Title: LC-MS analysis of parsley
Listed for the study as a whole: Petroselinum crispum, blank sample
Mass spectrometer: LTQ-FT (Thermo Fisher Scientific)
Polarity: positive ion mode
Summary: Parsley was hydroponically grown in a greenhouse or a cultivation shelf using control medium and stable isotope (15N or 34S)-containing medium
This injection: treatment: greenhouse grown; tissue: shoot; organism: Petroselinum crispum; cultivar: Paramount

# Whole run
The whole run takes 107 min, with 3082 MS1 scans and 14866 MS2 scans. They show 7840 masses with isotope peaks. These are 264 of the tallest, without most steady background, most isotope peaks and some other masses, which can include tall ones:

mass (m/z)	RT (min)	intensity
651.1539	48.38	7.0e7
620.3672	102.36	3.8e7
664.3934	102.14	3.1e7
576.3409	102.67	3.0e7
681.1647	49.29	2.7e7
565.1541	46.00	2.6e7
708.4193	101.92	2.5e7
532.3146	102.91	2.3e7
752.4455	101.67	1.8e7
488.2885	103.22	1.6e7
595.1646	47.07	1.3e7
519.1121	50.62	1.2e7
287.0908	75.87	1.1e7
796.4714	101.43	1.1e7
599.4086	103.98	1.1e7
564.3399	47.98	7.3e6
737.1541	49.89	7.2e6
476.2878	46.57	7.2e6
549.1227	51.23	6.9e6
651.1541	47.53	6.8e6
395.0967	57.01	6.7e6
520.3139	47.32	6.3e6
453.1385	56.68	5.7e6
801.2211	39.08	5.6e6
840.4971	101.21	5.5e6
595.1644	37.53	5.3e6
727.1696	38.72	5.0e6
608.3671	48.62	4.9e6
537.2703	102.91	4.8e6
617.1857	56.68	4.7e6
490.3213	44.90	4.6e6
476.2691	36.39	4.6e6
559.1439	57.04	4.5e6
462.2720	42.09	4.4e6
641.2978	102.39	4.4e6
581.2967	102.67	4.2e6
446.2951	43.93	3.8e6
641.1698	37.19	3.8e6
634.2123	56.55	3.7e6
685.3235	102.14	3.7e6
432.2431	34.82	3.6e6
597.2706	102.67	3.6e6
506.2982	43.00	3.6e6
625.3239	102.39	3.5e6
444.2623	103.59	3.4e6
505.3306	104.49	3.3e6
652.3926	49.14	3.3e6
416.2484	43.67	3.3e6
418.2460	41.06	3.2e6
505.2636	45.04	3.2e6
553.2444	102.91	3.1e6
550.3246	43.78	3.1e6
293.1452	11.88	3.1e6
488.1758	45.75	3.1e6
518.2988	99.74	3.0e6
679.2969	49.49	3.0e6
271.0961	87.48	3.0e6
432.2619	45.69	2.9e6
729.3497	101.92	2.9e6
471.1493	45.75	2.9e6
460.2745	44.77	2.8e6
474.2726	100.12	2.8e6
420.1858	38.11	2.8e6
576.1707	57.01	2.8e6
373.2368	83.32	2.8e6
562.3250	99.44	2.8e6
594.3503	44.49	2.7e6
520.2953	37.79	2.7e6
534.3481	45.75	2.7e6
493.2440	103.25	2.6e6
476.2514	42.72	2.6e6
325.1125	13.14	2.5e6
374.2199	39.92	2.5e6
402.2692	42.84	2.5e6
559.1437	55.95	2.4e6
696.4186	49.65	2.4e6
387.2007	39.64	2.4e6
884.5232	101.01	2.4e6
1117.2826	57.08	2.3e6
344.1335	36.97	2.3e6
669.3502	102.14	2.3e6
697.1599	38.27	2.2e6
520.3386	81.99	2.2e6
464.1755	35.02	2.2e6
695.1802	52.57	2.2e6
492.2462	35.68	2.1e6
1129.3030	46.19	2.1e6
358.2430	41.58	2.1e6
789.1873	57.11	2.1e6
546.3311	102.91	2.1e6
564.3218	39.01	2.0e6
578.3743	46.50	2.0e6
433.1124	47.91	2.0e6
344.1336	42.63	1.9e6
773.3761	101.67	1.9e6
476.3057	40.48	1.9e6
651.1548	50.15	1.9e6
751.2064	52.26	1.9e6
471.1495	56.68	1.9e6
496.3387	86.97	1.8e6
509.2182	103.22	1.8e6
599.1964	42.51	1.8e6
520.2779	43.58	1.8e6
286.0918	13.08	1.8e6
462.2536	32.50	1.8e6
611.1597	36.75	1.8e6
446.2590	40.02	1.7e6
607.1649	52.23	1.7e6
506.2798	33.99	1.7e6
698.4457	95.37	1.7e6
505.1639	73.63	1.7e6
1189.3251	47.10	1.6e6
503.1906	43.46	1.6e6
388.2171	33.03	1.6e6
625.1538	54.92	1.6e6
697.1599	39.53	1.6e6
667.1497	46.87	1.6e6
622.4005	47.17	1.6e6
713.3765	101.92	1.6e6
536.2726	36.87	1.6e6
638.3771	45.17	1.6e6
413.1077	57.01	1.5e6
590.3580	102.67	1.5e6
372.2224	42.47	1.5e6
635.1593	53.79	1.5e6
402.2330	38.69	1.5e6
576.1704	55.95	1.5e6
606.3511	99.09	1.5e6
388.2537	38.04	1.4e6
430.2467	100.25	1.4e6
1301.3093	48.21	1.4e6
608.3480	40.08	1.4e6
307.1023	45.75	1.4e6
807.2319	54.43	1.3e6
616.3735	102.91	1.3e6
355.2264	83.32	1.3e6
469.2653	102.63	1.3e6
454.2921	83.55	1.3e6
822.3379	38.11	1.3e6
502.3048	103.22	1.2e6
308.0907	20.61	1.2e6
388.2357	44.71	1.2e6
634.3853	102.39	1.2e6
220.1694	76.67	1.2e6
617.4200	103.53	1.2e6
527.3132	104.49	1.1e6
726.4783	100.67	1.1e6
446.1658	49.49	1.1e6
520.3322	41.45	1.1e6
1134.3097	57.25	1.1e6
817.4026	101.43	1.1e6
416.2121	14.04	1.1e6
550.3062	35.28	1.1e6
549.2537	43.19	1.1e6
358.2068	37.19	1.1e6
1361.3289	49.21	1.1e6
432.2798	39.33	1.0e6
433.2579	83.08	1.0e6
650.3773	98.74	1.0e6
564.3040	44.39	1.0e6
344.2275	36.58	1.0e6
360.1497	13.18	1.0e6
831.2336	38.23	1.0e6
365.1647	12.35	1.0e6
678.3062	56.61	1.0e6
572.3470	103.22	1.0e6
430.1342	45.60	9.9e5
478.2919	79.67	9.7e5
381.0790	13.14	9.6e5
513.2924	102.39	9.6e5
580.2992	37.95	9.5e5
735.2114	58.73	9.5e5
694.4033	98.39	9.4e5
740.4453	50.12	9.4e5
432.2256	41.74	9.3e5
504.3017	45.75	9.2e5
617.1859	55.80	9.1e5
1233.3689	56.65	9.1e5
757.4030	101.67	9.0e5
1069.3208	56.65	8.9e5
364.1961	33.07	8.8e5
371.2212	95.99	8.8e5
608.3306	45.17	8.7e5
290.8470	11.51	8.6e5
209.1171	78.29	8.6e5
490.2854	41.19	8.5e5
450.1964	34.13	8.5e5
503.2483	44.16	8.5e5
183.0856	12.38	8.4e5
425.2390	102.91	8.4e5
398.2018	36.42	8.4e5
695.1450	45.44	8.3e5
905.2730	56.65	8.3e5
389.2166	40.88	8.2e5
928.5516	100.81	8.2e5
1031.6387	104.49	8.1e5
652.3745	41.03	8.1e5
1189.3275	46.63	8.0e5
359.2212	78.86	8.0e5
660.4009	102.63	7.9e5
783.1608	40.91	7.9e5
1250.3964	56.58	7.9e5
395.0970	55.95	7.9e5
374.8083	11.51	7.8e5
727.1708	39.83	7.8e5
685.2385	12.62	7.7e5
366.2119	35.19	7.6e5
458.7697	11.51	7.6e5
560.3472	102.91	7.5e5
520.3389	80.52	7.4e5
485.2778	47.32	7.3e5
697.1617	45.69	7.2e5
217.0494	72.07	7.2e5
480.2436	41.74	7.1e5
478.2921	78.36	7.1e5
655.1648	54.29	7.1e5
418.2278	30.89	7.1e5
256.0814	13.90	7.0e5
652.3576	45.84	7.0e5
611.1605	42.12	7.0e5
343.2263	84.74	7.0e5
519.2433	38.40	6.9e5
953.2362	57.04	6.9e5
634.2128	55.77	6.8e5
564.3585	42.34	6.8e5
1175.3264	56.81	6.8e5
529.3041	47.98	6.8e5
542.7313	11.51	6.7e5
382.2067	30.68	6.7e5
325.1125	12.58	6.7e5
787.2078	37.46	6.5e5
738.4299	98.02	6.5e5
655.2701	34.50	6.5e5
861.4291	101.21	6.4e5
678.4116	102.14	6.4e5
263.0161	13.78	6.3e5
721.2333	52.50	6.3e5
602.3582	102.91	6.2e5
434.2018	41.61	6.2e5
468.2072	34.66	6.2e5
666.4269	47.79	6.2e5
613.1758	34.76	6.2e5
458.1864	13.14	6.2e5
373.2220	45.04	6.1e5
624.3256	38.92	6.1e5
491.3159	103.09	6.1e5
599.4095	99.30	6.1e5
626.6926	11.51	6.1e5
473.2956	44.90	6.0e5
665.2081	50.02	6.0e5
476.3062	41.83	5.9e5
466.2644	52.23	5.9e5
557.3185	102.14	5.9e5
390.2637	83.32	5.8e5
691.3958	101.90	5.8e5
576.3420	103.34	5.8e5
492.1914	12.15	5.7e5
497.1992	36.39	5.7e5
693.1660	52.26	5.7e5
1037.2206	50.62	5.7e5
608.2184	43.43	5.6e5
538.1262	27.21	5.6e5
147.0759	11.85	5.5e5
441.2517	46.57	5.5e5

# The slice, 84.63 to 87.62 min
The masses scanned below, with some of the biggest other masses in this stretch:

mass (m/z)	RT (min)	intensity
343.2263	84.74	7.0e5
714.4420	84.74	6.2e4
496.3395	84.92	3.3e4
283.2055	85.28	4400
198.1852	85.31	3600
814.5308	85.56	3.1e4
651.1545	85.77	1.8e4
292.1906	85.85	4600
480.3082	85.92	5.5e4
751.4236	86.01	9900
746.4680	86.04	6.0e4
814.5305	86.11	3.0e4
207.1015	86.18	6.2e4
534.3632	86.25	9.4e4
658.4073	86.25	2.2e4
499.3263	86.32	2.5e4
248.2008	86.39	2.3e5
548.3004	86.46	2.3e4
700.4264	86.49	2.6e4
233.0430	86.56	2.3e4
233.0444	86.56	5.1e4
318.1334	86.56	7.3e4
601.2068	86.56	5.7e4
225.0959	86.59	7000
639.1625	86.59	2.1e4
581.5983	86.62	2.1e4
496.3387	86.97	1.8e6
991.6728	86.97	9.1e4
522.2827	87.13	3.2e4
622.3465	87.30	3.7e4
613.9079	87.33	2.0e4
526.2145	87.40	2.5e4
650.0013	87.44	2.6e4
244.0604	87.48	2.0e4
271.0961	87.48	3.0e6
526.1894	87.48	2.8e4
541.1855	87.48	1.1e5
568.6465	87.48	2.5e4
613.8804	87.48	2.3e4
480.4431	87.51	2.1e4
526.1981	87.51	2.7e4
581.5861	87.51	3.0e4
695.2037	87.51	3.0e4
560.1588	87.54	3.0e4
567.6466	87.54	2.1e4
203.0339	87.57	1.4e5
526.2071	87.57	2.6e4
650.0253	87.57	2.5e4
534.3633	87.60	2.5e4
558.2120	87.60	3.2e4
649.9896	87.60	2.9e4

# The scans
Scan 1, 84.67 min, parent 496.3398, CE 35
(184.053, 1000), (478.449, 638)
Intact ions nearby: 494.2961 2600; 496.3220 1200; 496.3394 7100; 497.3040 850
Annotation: Tentative composition C24H51NO7P+. This scan alone may not settle the call.

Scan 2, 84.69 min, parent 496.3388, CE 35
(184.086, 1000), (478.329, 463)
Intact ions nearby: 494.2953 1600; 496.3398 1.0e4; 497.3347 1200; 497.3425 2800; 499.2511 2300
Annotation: Tentative composition C24H51NO7P+. This scan alone may not settle the call.
Fragment ions: 478.329 C24H49NO6P+

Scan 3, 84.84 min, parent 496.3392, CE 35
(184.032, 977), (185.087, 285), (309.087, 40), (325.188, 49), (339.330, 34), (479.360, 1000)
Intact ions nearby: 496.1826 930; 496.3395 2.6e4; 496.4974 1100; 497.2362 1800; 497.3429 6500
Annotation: Tentative composition C24H51NO7P+. Much of the strong signal is not assigned to this ion.

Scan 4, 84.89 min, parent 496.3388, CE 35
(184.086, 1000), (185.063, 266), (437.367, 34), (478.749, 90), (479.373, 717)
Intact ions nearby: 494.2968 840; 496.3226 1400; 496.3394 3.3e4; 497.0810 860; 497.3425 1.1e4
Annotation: Tentative composition C24H51NO7P+. This scan alone may not settle the call.

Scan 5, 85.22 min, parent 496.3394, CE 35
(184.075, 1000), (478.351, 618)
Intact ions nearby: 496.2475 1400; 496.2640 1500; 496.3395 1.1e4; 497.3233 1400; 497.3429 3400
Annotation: Tentative composition C24H51NO7P+. This scan alone may not settle the call.

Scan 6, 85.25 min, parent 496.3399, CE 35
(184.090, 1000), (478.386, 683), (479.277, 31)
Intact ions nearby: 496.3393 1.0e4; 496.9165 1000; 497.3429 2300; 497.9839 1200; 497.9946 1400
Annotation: Tentative composition C24H51NO7P+. This scan alone may not settle the call.

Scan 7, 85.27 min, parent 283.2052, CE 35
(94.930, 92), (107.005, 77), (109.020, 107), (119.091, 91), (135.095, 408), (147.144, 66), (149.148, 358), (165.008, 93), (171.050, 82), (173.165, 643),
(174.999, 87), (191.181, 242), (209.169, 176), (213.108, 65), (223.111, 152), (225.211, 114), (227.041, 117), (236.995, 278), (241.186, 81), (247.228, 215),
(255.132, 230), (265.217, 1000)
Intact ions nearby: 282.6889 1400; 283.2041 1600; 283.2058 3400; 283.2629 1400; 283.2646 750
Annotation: No formula scored well. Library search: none. The spectrum may be mixed.

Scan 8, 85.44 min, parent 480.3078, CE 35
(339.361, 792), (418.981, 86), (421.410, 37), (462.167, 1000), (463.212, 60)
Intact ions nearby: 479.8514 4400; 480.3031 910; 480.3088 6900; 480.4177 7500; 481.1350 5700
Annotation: Tentative composition C23H47NO7P+. This scan alone may not settle the call. Much of the strong signal is not assigned to this ion. The spectrum may be mixed.

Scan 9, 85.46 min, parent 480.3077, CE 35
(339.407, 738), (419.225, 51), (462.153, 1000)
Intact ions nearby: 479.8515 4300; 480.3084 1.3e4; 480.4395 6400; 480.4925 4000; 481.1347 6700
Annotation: Tentative composition C23H47NO7P+. This scan alone may not settle the call. Much of the strong signal is not assigned to this ion. The spectrum may be mixed.

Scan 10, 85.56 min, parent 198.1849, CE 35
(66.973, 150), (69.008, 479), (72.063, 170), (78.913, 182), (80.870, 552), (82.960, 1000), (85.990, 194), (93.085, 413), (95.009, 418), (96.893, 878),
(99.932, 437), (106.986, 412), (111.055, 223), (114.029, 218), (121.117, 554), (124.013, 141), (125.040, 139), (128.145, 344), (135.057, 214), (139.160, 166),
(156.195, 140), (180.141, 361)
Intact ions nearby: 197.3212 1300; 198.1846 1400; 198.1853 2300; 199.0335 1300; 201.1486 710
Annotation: Tentative composition C12H24NO+. Much of the strong signal is not assigned to this ion.

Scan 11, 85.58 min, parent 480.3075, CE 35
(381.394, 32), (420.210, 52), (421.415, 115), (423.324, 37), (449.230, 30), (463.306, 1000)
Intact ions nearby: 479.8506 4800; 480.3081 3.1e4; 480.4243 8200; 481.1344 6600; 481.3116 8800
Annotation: C23H47NO7P+; most likely C23H46NO7P as [M+H]+. No structure assigned. Class: Glycerophospholipids. This scan alone may not settle the call. The spectrum may be mixed.

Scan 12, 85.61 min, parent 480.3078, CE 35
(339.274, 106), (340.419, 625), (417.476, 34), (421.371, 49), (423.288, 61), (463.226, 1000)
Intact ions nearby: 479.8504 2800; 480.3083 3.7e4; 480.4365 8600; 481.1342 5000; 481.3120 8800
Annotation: Tentative composition C23H47NO7P+. This scan alone may not settle the call. Much of the strong signal is not assigned to this ion.

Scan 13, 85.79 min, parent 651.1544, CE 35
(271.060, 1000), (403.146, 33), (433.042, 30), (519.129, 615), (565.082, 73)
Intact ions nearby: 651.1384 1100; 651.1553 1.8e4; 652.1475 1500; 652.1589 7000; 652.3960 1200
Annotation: Level 4: C29H30O17 | [M+H]+.
Fragment ions: 271.060 C15H11O5+; 519.129 C28H23O10+; 565.082 C24H21O16+

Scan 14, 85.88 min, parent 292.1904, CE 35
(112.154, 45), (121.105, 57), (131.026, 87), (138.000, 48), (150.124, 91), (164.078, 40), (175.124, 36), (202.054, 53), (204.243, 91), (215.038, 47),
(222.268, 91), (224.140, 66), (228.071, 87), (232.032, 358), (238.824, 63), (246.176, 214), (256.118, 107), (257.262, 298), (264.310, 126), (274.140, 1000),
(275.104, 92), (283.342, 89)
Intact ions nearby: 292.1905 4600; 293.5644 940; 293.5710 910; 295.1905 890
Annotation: Tentative composition C17H26NO3+. Much of the strong signal is not assigned to this ion.

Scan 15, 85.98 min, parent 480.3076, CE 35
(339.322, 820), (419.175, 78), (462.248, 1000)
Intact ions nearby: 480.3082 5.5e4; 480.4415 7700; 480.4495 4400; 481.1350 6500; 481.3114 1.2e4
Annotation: Tentative composition C23H47NO7P+. This scan alone may not settle the call. Much of the strong signal is not assigned to this ion.

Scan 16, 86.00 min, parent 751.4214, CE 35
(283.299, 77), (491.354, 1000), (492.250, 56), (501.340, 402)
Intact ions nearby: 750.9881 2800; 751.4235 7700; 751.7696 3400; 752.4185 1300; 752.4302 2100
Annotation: Candidate ion formulas, none certain: C47H59O8+, score 0.33. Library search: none. The spectrum may be mixed.

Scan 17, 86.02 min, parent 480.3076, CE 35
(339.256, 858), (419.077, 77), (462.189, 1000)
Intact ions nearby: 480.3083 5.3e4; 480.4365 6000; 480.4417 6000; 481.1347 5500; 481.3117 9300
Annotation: Tentative composition C23H47NO7P+. This scan alone may not settle the call. Much of the strong signal is not assigned to this ion.

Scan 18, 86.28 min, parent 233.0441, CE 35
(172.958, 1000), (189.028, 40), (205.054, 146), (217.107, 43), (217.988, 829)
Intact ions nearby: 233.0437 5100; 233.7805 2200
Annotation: Reads as inorganic or metal-containing ion.

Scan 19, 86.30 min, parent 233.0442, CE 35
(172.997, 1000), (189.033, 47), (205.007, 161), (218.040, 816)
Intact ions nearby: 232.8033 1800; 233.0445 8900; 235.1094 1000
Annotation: Reads as inorganic or metal-containing ion. This scan alone may not settle the call.

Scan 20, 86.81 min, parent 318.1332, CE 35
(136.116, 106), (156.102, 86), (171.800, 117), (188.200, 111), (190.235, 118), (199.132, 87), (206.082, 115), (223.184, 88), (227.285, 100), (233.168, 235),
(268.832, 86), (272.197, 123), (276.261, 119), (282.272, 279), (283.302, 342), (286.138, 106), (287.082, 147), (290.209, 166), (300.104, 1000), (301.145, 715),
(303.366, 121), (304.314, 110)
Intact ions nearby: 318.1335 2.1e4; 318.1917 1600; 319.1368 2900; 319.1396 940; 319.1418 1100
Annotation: No formula scored well. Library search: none.

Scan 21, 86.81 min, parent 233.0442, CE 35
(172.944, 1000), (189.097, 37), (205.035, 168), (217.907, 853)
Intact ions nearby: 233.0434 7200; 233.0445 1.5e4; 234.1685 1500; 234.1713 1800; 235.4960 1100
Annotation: Reads as inorganic or metal-containing ion.

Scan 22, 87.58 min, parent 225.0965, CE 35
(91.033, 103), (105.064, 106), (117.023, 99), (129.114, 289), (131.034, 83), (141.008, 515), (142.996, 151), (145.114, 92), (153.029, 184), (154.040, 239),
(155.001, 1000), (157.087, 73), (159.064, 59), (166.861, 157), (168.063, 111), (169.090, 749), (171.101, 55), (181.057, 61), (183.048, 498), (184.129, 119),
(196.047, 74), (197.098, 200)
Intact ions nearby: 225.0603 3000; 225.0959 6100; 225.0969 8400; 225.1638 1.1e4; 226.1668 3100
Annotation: No formula scored well. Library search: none. The spectrum may be mixed.

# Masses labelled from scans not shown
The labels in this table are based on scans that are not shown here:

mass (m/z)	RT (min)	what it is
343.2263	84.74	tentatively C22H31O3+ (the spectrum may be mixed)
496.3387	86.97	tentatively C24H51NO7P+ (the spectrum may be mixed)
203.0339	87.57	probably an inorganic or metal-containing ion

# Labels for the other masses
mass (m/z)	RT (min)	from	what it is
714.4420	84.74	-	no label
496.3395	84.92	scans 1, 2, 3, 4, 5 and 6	tentatively C24H51NO7P+
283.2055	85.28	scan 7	no label
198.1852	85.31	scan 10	tentatively C12H24NO+ (the spectrum may be mixed)
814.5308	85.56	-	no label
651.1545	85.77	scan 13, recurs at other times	probably C29H30O17 [M+H]+ (perhaps background, or a peak's tail)
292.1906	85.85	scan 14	tentatively C17H26NO3+ (the spectrum may be mixed)
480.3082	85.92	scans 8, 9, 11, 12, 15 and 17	probably C23H46NO7P [M+H]+ (the spectrum may be mixed)
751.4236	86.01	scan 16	no label
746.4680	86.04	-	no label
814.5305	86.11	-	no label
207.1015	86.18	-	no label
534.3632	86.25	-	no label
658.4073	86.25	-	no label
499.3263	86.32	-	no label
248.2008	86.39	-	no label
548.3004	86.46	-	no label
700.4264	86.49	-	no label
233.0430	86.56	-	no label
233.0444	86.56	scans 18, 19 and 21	probably an inorganic or metal-containing ion
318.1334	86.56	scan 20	no label
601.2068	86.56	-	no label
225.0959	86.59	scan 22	no label
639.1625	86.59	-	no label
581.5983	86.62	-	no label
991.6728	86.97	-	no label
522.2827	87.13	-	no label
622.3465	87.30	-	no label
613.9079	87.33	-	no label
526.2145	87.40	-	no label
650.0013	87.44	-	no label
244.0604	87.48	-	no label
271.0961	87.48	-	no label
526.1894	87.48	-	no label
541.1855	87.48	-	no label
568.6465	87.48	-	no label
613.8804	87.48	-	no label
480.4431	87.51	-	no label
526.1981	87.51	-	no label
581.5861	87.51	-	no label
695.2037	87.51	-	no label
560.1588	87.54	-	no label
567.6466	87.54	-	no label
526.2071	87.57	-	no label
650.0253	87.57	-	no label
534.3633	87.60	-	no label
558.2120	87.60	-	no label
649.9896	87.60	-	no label